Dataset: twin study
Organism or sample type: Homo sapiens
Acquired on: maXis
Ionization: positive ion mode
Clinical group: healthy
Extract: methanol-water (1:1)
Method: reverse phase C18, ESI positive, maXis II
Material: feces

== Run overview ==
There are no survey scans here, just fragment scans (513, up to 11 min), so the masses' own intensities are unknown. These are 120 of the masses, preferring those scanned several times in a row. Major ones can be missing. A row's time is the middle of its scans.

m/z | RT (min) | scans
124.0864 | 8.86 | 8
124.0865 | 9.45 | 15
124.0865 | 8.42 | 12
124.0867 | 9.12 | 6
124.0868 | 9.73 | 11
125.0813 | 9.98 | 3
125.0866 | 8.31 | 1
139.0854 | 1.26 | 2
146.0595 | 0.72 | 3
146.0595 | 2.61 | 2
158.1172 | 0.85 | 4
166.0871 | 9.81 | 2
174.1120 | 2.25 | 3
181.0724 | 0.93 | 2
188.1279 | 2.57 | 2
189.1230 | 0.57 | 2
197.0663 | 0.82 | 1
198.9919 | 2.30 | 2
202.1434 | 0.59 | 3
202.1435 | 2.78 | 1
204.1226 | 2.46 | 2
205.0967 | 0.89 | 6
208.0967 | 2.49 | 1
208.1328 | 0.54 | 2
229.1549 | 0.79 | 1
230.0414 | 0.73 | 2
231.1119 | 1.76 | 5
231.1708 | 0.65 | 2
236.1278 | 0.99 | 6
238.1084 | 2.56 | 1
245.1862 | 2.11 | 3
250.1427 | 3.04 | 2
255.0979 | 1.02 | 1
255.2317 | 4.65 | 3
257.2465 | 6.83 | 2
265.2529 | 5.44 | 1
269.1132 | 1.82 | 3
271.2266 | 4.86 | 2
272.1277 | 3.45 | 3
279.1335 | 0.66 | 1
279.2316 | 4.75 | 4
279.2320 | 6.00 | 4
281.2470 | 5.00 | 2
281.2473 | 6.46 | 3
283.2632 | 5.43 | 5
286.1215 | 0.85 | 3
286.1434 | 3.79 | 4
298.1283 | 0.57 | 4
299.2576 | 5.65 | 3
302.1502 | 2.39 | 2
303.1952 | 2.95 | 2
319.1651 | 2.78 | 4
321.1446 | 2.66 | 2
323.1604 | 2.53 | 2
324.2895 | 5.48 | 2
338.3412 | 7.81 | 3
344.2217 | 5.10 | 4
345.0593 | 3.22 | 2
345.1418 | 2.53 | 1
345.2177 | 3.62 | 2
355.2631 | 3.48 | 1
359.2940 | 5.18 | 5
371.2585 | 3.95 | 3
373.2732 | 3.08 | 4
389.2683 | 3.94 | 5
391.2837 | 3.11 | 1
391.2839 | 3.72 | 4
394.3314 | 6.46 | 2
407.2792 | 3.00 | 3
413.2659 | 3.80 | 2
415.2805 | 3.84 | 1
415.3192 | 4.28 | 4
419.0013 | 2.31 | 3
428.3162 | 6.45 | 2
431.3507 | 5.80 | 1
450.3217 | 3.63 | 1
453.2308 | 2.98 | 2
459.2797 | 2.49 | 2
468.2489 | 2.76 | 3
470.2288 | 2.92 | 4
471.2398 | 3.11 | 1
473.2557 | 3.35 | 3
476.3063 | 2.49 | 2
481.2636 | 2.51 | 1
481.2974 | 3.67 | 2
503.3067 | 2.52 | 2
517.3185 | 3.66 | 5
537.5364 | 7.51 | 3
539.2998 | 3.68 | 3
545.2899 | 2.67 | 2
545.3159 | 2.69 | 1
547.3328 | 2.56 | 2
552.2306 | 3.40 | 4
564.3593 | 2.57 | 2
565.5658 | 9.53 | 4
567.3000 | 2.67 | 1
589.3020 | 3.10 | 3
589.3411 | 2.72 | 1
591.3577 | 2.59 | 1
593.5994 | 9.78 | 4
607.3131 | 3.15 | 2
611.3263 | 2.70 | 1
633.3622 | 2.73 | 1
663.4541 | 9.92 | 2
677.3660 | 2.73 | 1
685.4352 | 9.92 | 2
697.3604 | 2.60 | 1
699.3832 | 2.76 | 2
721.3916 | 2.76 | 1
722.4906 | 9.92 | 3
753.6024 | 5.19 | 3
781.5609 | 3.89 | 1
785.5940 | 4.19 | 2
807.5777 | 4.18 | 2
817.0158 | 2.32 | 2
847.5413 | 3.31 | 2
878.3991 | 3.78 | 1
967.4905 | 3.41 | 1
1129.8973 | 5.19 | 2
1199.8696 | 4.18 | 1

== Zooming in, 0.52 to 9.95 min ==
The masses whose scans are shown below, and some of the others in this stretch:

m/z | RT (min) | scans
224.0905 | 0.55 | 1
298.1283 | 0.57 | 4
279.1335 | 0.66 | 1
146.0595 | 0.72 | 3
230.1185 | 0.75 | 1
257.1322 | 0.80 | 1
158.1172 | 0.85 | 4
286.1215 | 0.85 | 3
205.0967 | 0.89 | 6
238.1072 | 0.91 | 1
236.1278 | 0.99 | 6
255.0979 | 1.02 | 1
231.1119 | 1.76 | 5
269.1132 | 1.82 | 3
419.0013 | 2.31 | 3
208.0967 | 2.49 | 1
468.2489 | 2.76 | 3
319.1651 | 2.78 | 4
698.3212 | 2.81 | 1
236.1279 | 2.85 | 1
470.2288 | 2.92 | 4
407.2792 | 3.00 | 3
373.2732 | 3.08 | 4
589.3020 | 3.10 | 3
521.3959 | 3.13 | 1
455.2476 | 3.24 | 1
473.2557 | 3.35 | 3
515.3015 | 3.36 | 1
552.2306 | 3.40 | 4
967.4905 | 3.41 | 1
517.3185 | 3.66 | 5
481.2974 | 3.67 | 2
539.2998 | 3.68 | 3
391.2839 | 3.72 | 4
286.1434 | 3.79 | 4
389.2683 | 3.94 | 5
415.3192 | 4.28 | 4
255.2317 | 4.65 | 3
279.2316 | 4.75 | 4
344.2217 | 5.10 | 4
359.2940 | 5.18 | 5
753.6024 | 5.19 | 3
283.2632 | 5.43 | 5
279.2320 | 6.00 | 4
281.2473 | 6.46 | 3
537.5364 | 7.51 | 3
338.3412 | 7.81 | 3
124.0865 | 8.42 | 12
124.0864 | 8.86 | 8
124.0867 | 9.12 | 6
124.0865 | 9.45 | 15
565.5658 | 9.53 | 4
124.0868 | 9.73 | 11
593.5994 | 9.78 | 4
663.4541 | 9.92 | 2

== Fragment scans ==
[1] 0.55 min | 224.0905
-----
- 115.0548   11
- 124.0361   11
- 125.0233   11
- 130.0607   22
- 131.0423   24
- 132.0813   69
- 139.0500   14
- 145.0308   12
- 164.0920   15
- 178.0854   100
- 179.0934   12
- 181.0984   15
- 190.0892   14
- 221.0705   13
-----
Mass differences fit CH2O2 to 178.0854. By mass alone: 125.0233 C6H5O3+.

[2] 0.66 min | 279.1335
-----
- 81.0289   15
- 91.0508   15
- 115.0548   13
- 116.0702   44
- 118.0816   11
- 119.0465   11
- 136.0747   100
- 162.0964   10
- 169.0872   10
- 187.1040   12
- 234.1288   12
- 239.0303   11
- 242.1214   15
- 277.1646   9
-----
Likely formula C14H18N2O4 ([M+H]+, ion C14H19N2O4+).
Peaks:
  91.0508: C2H7N2O2+
  115.0548: C9H7+
  116.0702: C5H10NO2+
  136.0747: C8H10NO+
Possible structures for C14H18N2O4 [M+H]+ (probability):
  tyrosyl-proline, NC(Cc1ccc(O)cc1)C(=O)N1CCCC1C(=O)O 15%
  something else 85%

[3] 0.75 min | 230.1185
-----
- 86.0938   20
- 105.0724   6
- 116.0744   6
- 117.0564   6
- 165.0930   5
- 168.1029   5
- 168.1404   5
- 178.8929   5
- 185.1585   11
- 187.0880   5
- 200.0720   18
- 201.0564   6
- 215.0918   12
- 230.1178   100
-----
Best ion formula, uncertain: C14H16NO2+. A better scan would help confirm this.

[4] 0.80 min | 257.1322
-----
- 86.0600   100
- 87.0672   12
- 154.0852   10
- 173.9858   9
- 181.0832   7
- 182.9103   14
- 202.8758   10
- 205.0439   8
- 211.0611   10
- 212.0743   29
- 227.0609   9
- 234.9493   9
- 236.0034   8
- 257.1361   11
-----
Mass differences fit C2H7N to 212.0743. By mass alone: 86.0600 C4H8NO+.

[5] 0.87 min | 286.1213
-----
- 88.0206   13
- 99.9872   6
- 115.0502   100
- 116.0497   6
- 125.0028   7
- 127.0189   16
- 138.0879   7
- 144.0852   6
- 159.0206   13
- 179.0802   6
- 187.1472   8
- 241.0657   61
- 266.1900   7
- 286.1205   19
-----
By mass alone: 116.0497 C8H6N+, 115.0502 C4H7N2O2+.

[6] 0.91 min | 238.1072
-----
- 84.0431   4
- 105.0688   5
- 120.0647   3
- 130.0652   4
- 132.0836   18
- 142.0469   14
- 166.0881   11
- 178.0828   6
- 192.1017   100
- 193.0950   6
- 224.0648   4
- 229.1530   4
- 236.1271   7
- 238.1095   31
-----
Likely formula C12H15NO4 ([M+H]+, ion C12H16NO4+). Likely class: Carboxylic acids and derivatives.
Peaks:
  105.0688: C8H9+
  192.1017: C11H14NO2+ loss of CH2O2
  238.1095: C12H16NO4+ (precursor)

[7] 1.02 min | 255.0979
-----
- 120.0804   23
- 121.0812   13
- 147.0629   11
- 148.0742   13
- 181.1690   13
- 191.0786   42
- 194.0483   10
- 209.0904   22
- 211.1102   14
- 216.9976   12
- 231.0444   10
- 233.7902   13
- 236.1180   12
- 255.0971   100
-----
By mass alone: 120.0804 C8H10N+.

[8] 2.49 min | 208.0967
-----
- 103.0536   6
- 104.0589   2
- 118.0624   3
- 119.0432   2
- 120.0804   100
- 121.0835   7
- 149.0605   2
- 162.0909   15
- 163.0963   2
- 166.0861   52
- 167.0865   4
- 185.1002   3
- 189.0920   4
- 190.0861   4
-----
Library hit: N-acetylphenylalanine; C11H13NO3; [M+H]+; CC(=O)NC(Cc1ccccc1)C(=O)O. Class: Carboxylic acids and derivatives.
Peaks:
  103.0536: C8H7+
  120.0804: C8H10N+ phenylalanine immonium
  162.0909: C10H12NO+ loss of CH2O2
  166.0861: C9H12NO2+ loss of C2H2O
  190.0861: C11H12NO2+ loss of H2O

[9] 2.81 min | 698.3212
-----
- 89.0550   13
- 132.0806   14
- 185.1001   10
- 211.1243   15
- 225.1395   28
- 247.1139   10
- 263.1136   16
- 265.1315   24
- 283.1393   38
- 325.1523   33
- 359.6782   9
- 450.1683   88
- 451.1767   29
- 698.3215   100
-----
By mass alone: 132.0806 C9H10N+.

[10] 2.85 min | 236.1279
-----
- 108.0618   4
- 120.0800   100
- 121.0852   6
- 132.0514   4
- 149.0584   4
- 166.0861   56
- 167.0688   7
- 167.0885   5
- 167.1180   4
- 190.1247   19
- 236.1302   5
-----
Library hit: Phe-C4:0; C13H17NO3; [M+H]+; CCCC(=O)NC(Cc1ccccc1)C(=O)O.
Peaks:
  120.0800: C8H10N+ phenylalanine immonium
  149.0584: C9H9O2+ loss of C4H9NO
  166.0861: C9H12NO2+ loss of C4H6O
  236.1302: C13H18NO3+ (precursor)

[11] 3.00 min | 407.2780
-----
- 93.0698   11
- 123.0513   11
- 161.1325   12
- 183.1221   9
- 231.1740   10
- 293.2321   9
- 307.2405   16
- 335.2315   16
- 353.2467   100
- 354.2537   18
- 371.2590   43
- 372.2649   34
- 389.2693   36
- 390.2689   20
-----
The ion is C24H39O5+. Likely class: Steroids and steroid derivatives.
Peaks:
  93.0698: C7H9+
  161.1325: C12H17+
  231.1740: C16H23O+
  293.2321: C15H33O5+
  307.2405: C23H31+
  353.2467: C24H33O2+ loss of 3 H2O
  354.2537: C24H34O2+•
  372.2649: C24H36O3+•

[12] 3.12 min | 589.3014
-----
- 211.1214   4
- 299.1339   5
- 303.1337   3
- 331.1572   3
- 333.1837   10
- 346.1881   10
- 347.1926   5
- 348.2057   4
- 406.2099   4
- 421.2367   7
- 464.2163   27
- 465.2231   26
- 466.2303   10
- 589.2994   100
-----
Likely formula C33H40N4O6 ([M+H]+, ion C33H41N4O6+). Likely class: Tetrapyrroles and derivatives.
Peaks:
  211.1214: C14H15N2+
  299.1339: C12H19N4O5+
  303.1337: C16H19N2O4+
  333.1837: C23H25O2+
  346.1881: C19H26N2O4+•
  347.1926: C14H27N4O6+
  348.2057: C22H26N3O+
  406.2099: C24H28N3O3+
  464.2163: C26H30N3O5+
  465.2231: C26H31N3O5+•
  466.2303: C26H32N3O5+
  589.2994: C33H41N4O6+ (precursor)
Possible structures for C33H40N4O6 [M+H]+ (probability):
  CC=C1C(=Cc2[nH]c(C=C3N=C(CC4NC(=O)C(CC)=C4C)C(C)=C3CCC(=O)O)c(CCC(=O)O)c2C)NC(=O)C1C (in silico) 11%
  something else 89%

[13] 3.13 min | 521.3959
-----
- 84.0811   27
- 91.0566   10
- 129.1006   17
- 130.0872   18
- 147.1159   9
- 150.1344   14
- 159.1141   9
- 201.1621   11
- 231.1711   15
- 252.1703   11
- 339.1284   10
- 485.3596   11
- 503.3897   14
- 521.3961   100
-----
The ion is C30H53N2O5+. A better scan would help confirm this.

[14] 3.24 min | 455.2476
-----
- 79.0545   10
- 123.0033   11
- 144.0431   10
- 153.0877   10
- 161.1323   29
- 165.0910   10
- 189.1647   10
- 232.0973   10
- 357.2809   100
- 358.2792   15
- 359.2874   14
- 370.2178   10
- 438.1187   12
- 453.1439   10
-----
By mass alone: 165.0910 C10H13O2+, 161.1323 C12H17+, 79.0545 C6H7+.

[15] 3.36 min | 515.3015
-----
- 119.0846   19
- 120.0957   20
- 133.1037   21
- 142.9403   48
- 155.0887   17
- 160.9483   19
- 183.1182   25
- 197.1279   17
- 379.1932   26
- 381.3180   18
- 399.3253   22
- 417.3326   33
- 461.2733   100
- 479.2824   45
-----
By mass alone: 119.0846 C9H11+.

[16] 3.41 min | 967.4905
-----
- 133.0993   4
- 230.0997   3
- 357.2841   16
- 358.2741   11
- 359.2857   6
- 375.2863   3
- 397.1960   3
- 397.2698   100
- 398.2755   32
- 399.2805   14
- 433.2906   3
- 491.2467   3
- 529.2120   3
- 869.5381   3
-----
Best ion formula, uncertain: C48H80NaO14S2+.
Peaks:
  397.2698: C24H38NaO3+

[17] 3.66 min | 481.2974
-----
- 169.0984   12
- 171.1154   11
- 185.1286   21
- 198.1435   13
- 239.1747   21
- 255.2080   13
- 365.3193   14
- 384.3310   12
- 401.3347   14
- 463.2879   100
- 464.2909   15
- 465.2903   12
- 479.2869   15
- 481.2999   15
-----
Not annotated.

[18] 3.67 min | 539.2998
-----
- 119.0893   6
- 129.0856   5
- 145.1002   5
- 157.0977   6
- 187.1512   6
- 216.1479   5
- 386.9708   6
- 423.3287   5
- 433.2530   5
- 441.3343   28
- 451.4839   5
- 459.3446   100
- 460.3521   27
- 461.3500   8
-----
Likely formula C27H48O7S ([M+Na]+, ion C27H48NaO7S+). Likely class: Steroids and steroid derivatives.
Peaks:
  119.0893: C6H15S+
  145.1002: C11H13+
  187.1512: C11H23S+
  433.2530: C23H38NaO6+
  441.3343: C27H46NaO3+ loss of H2O4S
  459.3446: C27H48NaO4+ loss of SO3

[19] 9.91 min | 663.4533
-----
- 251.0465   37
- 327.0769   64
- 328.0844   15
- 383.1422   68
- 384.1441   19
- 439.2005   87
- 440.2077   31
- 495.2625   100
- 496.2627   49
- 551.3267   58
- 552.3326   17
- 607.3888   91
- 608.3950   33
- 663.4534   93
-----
The ion is C42H64O4P+. Likely class: Organic phosphoric acids and derivatives.
Peaks:
  251.0465: C12H12O4P+
  327.0769: C18H16O4P+
  328.0844: C18H17O4P+•
  439.2005: C26H32O4P+
  495.2625: C30H40O4P+
  551.3267: C34H48O4P+
  607.3888: C38H56O4P+ loss of C4H8
  663.4534: C42H64O4P+ (precursor)

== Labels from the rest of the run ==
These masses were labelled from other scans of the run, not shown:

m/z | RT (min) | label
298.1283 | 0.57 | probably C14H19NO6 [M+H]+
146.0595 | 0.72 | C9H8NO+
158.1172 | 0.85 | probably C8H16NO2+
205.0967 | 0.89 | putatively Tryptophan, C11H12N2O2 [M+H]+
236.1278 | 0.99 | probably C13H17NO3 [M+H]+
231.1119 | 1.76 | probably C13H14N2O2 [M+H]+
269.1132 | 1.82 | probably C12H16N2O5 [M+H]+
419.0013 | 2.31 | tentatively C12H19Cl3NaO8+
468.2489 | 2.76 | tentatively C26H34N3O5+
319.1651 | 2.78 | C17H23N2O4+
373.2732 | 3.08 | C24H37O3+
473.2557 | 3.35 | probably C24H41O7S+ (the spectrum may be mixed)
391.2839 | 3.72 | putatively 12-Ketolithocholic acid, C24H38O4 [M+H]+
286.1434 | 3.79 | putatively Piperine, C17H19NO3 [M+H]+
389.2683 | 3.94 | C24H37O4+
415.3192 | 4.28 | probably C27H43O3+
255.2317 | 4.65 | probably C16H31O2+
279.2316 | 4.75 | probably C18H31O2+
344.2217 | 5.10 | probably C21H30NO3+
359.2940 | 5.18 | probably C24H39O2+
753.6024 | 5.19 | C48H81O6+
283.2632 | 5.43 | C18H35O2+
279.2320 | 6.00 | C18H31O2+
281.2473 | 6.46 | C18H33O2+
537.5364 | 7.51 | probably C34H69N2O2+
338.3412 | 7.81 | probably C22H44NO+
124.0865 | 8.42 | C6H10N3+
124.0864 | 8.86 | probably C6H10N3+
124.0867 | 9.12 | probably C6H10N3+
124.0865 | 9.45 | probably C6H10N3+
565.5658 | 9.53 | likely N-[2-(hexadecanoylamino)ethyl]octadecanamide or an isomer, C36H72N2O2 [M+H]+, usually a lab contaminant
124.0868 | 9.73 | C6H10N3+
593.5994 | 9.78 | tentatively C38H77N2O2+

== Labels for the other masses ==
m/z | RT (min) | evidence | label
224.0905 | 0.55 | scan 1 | not assigned
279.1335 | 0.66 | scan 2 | probably C14H18N2O4 [M+H]+
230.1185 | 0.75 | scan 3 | tentatively C14H16NO2+
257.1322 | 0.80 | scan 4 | not assigned
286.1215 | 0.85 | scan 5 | not assigned
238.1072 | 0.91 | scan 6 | probably C12H15NO4 [M+H]+
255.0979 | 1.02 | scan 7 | not assigned
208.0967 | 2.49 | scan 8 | putatively N-acetylphenylalanine, C11H13NO3 [M+H]+
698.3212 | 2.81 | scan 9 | not assigned
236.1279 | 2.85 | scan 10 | putatively Phe-C4:0, C13H17NO3 [M+H]+
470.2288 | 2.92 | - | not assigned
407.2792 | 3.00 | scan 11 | C24H39O5+
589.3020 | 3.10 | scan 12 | probably C33H40N4O6 [M+H]+
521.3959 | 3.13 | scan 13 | probably C30H53N2O5+
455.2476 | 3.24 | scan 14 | not assigned
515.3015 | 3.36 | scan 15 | not assigned
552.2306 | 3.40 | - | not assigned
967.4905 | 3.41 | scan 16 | tentatively C48H80NaO14S2+
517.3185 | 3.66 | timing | probably [M+H]+ of the molecule that gives 539.2998 (C27H48O7S)
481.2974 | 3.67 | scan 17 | not assigned
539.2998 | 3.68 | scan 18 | probably C27H48O7S [M+Na]+
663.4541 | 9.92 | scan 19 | C42H64O4P+

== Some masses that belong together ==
- At 3.68 min, 2 masses probably come from one molecule, C27H48O7S: 539.2998 [M+Na]+ and 517.3185 [M+H]+.